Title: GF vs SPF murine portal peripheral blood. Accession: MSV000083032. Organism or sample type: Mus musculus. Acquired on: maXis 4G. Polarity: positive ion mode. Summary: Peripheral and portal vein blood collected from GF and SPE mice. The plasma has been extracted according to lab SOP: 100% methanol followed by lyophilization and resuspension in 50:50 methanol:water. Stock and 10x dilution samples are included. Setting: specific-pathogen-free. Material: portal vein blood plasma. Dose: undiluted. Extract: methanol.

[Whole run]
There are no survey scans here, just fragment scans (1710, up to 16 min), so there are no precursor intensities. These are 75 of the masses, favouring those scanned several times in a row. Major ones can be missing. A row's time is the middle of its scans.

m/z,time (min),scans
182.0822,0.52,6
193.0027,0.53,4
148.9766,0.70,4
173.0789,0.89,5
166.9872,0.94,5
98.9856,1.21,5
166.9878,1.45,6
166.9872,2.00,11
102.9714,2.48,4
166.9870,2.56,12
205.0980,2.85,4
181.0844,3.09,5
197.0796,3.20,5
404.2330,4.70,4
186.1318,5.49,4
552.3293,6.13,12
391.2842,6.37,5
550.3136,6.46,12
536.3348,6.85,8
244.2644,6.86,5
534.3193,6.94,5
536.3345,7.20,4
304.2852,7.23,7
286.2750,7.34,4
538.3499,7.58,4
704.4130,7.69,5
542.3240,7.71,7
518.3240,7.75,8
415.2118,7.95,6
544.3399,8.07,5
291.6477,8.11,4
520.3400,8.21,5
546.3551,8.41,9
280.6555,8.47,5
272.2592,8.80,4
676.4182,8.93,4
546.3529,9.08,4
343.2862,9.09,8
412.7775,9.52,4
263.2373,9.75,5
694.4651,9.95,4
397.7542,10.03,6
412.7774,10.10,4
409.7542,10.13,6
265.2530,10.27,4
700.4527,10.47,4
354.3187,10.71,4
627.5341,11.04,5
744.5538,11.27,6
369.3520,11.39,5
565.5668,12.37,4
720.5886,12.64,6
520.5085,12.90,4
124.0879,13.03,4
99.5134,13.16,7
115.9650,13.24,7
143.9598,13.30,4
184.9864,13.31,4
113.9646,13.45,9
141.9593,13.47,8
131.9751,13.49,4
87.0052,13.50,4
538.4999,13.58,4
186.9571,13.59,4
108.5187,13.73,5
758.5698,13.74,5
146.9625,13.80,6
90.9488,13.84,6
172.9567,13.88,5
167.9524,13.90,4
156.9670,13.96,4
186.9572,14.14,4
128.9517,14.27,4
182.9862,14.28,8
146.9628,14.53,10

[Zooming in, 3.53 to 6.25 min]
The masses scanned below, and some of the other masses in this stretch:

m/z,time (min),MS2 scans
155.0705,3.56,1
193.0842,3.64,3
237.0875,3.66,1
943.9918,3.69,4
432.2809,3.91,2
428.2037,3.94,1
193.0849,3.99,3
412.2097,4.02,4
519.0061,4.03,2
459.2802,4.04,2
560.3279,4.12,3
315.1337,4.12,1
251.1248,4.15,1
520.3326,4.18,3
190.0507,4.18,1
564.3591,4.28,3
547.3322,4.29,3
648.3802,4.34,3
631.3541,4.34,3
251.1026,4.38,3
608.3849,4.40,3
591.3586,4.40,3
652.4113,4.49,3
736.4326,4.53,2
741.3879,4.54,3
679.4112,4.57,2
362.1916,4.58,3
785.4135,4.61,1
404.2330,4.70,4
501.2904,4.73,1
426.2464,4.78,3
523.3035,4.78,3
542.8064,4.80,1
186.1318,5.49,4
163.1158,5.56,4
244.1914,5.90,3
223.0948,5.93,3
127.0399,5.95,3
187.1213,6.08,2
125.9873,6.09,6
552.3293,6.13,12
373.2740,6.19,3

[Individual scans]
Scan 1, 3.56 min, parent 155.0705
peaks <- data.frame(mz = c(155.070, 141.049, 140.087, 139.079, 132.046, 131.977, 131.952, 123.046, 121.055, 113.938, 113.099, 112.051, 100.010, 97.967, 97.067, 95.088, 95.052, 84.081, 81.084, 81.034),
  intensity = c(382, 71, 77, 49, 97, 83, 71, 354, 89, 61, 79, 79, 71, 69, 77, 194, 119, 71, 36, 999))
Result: Tentative composition C8H11O3+.
Annotated peaks:
- 155.070 = C8H11O3+ precursor
- 123.046 = C7H7O2+
- 81.034 = C5H5O+
Possible structures for C8H10O3 [M+H]+ (probability):
- methyl 3-(furan-3-yl)propanoate, COC(=O)CCc1ccoc1 0.10
- Furfuryl propionate, CCC(=O)OCc1ccco1 0.07
- something else 0.83

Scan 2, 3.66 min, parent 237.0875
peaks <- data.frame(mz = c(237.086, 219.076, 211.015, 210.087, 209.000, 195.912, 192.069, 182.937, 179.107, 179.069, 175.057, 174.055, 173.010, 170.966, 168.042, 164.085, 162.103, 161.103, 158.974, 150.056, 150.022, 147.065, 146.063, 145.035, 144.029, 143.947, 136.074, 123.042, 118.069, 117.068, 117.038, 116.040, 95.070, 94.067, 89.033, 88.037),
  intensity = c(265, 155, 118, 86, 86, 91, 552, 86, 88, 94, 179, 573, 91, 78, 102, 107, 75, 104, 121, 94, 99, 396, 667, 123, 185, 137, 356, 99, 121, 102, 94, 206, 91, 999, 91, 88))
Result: The ion is C11H13N2O4+. Some main peaks are unassigned, so the spectrum may be mixed.

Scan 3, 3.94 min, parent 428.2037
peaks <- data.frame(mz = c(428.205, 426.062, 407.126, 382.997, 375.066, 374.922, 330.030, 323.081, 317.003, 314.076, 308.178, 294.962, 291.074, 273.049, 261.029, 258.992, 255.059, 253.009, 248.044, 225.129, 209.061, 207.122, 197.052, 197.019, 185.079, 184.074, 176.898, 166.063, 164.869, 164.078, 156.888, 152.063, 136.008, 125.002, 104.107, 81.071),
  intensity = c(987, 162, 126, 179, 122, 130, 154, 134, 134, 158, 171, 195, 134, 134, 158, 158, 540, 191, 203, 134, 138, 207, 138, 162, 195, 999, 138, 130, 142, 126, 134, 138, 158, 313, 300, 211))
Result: Low-mass fragments fit 104.107 C5H14NO+, 81.071 C6H9+. Commonly read as 104.107 (choline), though other structures fit.

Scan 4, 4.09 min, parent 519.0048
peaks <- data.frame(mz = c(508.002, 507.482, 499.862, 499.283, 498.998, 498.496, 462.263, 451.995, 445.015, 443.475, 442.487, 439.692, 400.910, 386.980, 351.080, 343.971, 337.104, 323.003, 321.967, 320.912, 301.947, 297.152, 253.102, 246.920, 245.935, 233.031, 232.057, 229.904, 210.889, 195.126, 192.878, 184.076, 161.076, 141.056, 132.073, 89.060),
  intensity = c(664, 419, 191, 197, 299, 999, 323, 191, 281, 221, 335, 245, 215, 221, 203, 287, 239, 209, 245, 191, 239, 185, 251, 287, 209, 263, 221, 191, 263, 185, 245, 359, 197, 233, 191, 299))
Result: Low-mass fragments fit 141.056 C7H9O3+, 89.060 C4H9O2+. Commonly read as 89.060 (polyethylene glycol unit), though other structures fit.

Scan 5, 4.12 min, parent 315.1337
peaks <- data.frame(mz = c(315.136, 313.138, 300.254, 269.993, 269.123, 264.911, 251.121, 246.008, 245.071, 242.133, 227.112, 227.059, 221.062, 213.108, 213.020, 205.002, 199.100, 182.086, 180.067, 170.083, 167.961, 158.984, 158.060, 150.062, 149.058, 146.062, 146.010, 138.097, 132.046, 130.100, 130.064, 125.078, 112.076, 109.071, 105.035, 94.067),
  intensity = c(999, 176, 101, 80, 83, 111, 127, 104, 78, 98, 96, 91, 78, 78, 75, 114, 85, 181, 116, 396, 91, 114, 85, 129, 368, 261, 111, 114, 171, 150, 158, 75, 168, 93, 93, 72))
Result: Tentative composition C17H19N2O4+.

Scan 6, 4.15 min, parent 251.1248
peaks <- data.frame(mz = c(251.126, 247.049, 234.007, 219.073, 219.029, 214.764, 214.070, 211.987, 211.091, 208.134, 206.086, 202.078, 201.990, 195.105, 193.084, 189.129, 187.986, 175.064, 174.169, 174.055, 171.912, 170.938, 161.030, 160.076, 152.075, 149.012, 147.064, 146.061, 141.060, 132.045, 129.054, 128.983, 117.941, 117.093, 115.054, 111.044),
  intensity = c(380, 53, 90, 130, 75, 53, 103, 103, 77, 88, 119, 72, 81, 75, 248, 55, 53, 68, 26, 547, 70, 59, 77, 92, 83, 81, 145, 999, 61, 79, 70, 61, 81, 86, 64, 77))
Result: Low-mass fragments fit 117.093 C6H13O2+.

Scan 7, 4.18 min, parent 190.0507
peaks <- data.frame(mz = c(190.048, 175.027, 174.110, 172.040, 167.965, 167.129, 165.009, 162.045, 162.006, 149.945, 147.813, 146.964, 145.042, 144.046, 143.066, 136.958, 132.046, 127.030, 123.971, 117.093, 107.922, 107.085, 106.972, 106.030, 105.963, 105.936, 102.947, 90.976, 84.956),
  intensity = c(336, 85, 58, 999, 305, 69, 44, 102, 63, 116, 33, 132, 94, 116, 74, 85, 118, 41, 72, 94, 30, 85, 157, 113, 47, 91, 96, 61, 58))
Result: Tentative composition C10H8NO3+.
Annotated peaks:
- 172.040 = C10H6NO2+
- 144.046 = C9H6NO+
Possible structures for C10H7NO3 [M+H]+ (probability):
- 4-oxo-1H-quinoline-3-carboxylic acid, O=C(O)c1cnc2ccccc2c1O 0.10
- something else 0.90

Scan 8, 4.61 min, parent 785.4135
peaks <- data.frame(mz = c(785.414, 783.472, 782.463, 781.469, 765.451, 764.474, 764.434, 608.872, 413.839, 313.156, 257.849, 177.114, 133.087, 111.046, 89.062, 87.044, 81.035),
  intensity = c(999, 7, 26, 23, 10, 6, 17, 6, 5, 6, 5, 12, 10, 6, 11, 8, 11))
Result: Low-mass fragments fit 133.087 C6H13O3+, 87.044 C4H7O2+. Commonly read as 133.087 (polyethylene glycol unit), though other structures fit.

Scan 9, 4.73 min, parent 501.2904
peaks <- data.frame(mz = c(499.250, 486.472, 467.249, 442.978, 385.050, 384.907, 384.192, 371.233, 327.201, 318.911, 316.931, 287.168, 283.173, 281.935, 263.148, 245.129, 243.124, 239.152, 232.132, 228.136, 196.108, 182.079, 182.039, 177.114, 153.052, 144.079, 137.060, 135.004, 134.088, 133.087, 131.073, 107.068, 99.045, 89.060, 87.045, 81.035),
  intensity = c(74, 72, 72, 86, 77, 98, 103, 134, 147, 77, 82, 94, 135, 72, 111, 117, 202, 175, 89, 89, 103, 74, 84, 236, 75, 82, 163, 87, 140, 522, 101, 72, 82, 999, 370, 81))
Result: The ion is C22H45O12+.
Annotated peaks:
- 467.249 = C21H39O11+
- 243.124 = C12H19O5+
- 177.114 = C8H17O4+
- 137.060 = C8H9O2+
- 133.087 = C6H13O3+
- 99.045 = C5H7O2+
- 89.060 = C4H9O2+
- 87.045 = C4H7O2+
Possible structures for C22H44O12 [M+H]+ (probability):
- COC(=O)CCOCCOCCOCCOCCOCCOCCOCCOCCOCCO 0.09
- CC(=O)OCCOCCOCCOCCOCCOCCOCCOCCOCCOCCO (in silico) 0.03
- something else 0.88

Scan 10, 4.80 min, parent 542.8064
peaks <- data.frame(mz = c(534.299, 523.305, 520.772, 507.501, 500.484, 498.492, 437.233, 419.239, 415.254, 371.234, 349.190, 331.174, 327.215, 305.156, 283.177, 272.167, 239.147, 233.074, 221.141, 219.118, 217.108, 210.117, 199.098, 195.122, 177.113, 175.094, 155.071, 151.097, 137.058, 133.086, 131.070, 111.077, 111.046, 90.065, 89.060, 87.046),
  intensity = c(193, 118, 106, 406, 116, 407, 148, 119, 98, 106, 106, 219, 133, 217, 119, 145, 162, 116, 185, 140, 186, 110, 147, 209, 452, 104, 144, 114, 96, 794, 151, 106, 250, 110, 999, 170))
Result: Low-mass fragments fit 111.046 C6H7O2+, 89.060 C4H9O2+. Commonly read as 89.060 (polyethylene glycol unit), though other structures fit.

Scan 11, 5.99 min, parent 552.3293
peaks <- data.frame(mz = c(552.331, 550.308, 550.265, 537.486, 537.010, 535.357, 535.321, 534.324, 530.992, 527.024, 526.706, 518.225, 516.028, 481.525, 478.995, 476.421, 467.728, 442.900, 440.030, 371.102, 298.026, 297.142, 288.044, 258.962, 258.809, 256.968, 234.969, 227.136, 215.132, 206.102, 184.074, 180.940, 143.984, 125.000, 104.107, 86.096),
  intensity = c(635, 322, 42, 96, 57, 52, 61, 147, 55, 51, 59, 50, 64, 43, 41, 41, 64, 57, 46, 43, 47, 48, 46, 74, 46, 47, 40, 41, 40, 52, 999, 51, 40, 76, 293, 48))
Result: The ion is C26H51NO9P+.
Annotated peaks:
- 552.331 = C26H51NO9P+ precursor
- 534.324 = C26H49NO8P+
- 184.074 = C5H15NO4P+
- 125.000 = C2H6O4P+
- 104.107 = C5H14NO+
- 86.096 = C5H12N+

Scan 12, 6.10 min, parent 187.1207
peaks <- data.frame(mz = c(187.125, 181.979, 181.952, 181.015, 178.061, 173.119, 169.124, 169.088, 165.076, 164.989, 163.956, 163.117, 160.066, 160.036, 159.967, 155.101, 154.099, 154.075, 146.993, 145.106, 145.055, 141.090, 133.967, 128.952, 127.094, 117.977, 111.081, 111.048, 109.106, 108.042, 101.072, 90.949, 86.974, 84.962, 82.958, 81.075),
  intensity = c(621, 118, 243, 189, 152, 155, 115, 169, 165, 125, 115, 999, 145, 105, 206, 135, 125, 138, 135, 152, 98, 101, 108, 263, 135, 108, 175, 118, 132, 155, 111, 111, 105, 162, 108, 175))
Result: Low-mass fragments fit 173.119 C9H17O3+, 111.081 C7H11O+, 101.072 C4H9N2O+.

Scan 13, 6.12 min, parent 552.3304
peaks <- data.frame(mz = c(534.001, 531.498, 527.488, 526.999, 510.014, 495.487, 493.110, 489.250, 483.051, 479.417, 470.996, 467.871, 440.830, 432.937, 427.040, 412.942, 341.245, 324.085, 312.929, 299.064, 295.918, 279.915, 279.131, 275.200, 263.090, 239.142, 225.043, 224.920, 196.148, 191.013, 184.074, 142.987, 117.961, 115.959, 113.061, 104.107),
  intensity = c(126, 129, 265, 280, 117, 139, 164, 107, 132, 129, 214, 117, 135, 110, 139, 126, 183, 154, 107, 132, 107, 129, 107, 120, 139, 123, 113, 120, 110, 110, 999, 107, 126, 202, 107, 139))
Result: Tentative composition C26H51NO9P+. Some main peaks are unassigned, so the spectrum may be mixed.

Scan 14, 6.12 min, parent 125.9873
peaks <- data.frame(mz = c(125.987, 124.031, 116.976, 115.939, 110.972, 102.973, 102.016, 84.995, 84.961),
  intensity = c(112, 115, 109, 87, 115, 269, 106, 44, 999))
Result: Likely inorganic or metal-containing ion.

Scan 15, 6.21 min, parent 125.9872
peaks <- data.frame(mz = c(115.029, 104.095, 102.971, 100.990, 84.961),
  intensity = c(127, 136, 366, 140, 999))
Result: Tentative composition C3H6Cl2N+.
Annotated peaks:
- 84.961 = CH3Cl2+

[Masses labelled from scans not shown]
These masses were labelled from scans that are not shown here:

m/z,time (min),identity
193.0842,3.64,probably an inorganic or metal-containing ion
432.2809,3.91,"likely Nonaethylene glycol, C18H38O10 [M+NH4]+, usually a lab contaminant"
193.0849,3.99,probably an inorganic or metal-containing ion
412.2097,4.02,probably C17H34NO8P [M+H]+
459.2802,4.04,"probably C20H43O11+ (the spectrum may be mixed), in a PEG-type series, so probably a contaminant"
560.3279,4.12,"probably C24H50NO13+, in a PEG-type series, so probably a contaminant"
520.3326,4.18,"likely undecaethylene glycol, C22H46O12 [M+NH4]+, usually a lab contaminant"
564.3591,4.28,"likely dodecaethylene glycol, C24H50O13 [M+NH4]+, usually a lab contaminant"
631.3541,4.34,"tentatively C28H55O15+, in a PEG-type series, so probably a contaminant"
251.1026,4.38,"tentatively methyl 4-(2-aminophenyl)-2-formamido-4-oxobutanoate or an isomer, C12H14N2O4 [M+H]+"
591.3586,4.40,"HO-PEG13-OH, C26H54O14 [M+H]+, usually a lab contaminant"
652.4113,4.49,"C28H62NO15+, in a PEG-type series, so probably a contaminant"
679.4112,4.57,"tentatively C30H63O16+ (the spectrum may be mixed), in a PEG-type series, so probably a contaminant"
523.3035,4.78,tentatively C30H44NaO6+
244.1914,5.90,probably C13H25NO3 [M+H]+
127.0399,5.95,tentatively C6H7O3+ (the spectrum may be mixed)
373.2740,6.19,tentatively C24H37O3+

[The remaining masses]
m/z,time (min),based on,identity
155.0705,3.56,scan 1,tentatively C8H11O3+
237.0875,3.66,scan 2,probably C11H13N2O4+ (the spectrum may be mixed)
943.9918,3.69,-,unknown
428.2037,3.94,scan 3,unknown
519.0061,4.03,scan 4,unknown
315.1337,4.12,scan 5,tentatively C17H19N2O4+
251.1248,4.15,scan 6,unknown
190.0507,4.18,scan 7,tentatively C10H8NO3+
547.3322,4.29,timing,"probably [M+H]+ of the molecule that gives 564.3591 (likely dodecaethylene glycol), usually a lab contaminant"
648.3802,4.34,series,"likely a PEG-type polymer or detergent, one of a series with steps of C2H4O"
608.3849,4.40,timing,"probably [M+NH4]+ of the molecule that gives 591.3586 (HO-PEG13-OH), usually a lab contaminant"
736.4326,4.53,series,"likely a PEG-type polymer or detergent, one of a series with steps of C2H4O"
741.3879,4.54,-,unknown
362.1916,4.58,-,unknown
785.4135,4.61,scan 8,unknown
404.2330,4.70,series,"likely a PEG-type polymer or detergent, one of a series with steps of C2H4O"
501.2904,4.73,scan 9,C22H45O12+
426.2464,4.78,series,"likely a PEG-type polymer or detergent, one of a series with steps of C2H4O"
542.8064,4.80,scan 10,unknown
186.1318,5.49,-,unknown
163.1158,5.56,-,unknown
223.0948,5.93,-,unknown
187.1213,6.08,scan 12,unknown
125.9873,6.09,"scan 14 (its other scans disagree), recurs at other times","probably an inorganic or metal-containing ion (perhaps background, or a peak's tail)"
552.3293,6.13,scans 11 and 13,C26H51NO9P+

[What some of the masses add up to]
- At 4.28 min, 2 masses probably come from one molecule, likely dodecaethylene glycol (C24H50O13), usually a lab contaminant: 564.3591 [M+NH4]+ and 547.3322 [M+H]+.
- At 4.40 min, 2 masses probably come from one molecule, HO-PEG13-OH (C26H54O14), usually a lab contaminant: 591.3586 [M+H]+ and 608.3849 [M+NH4]+.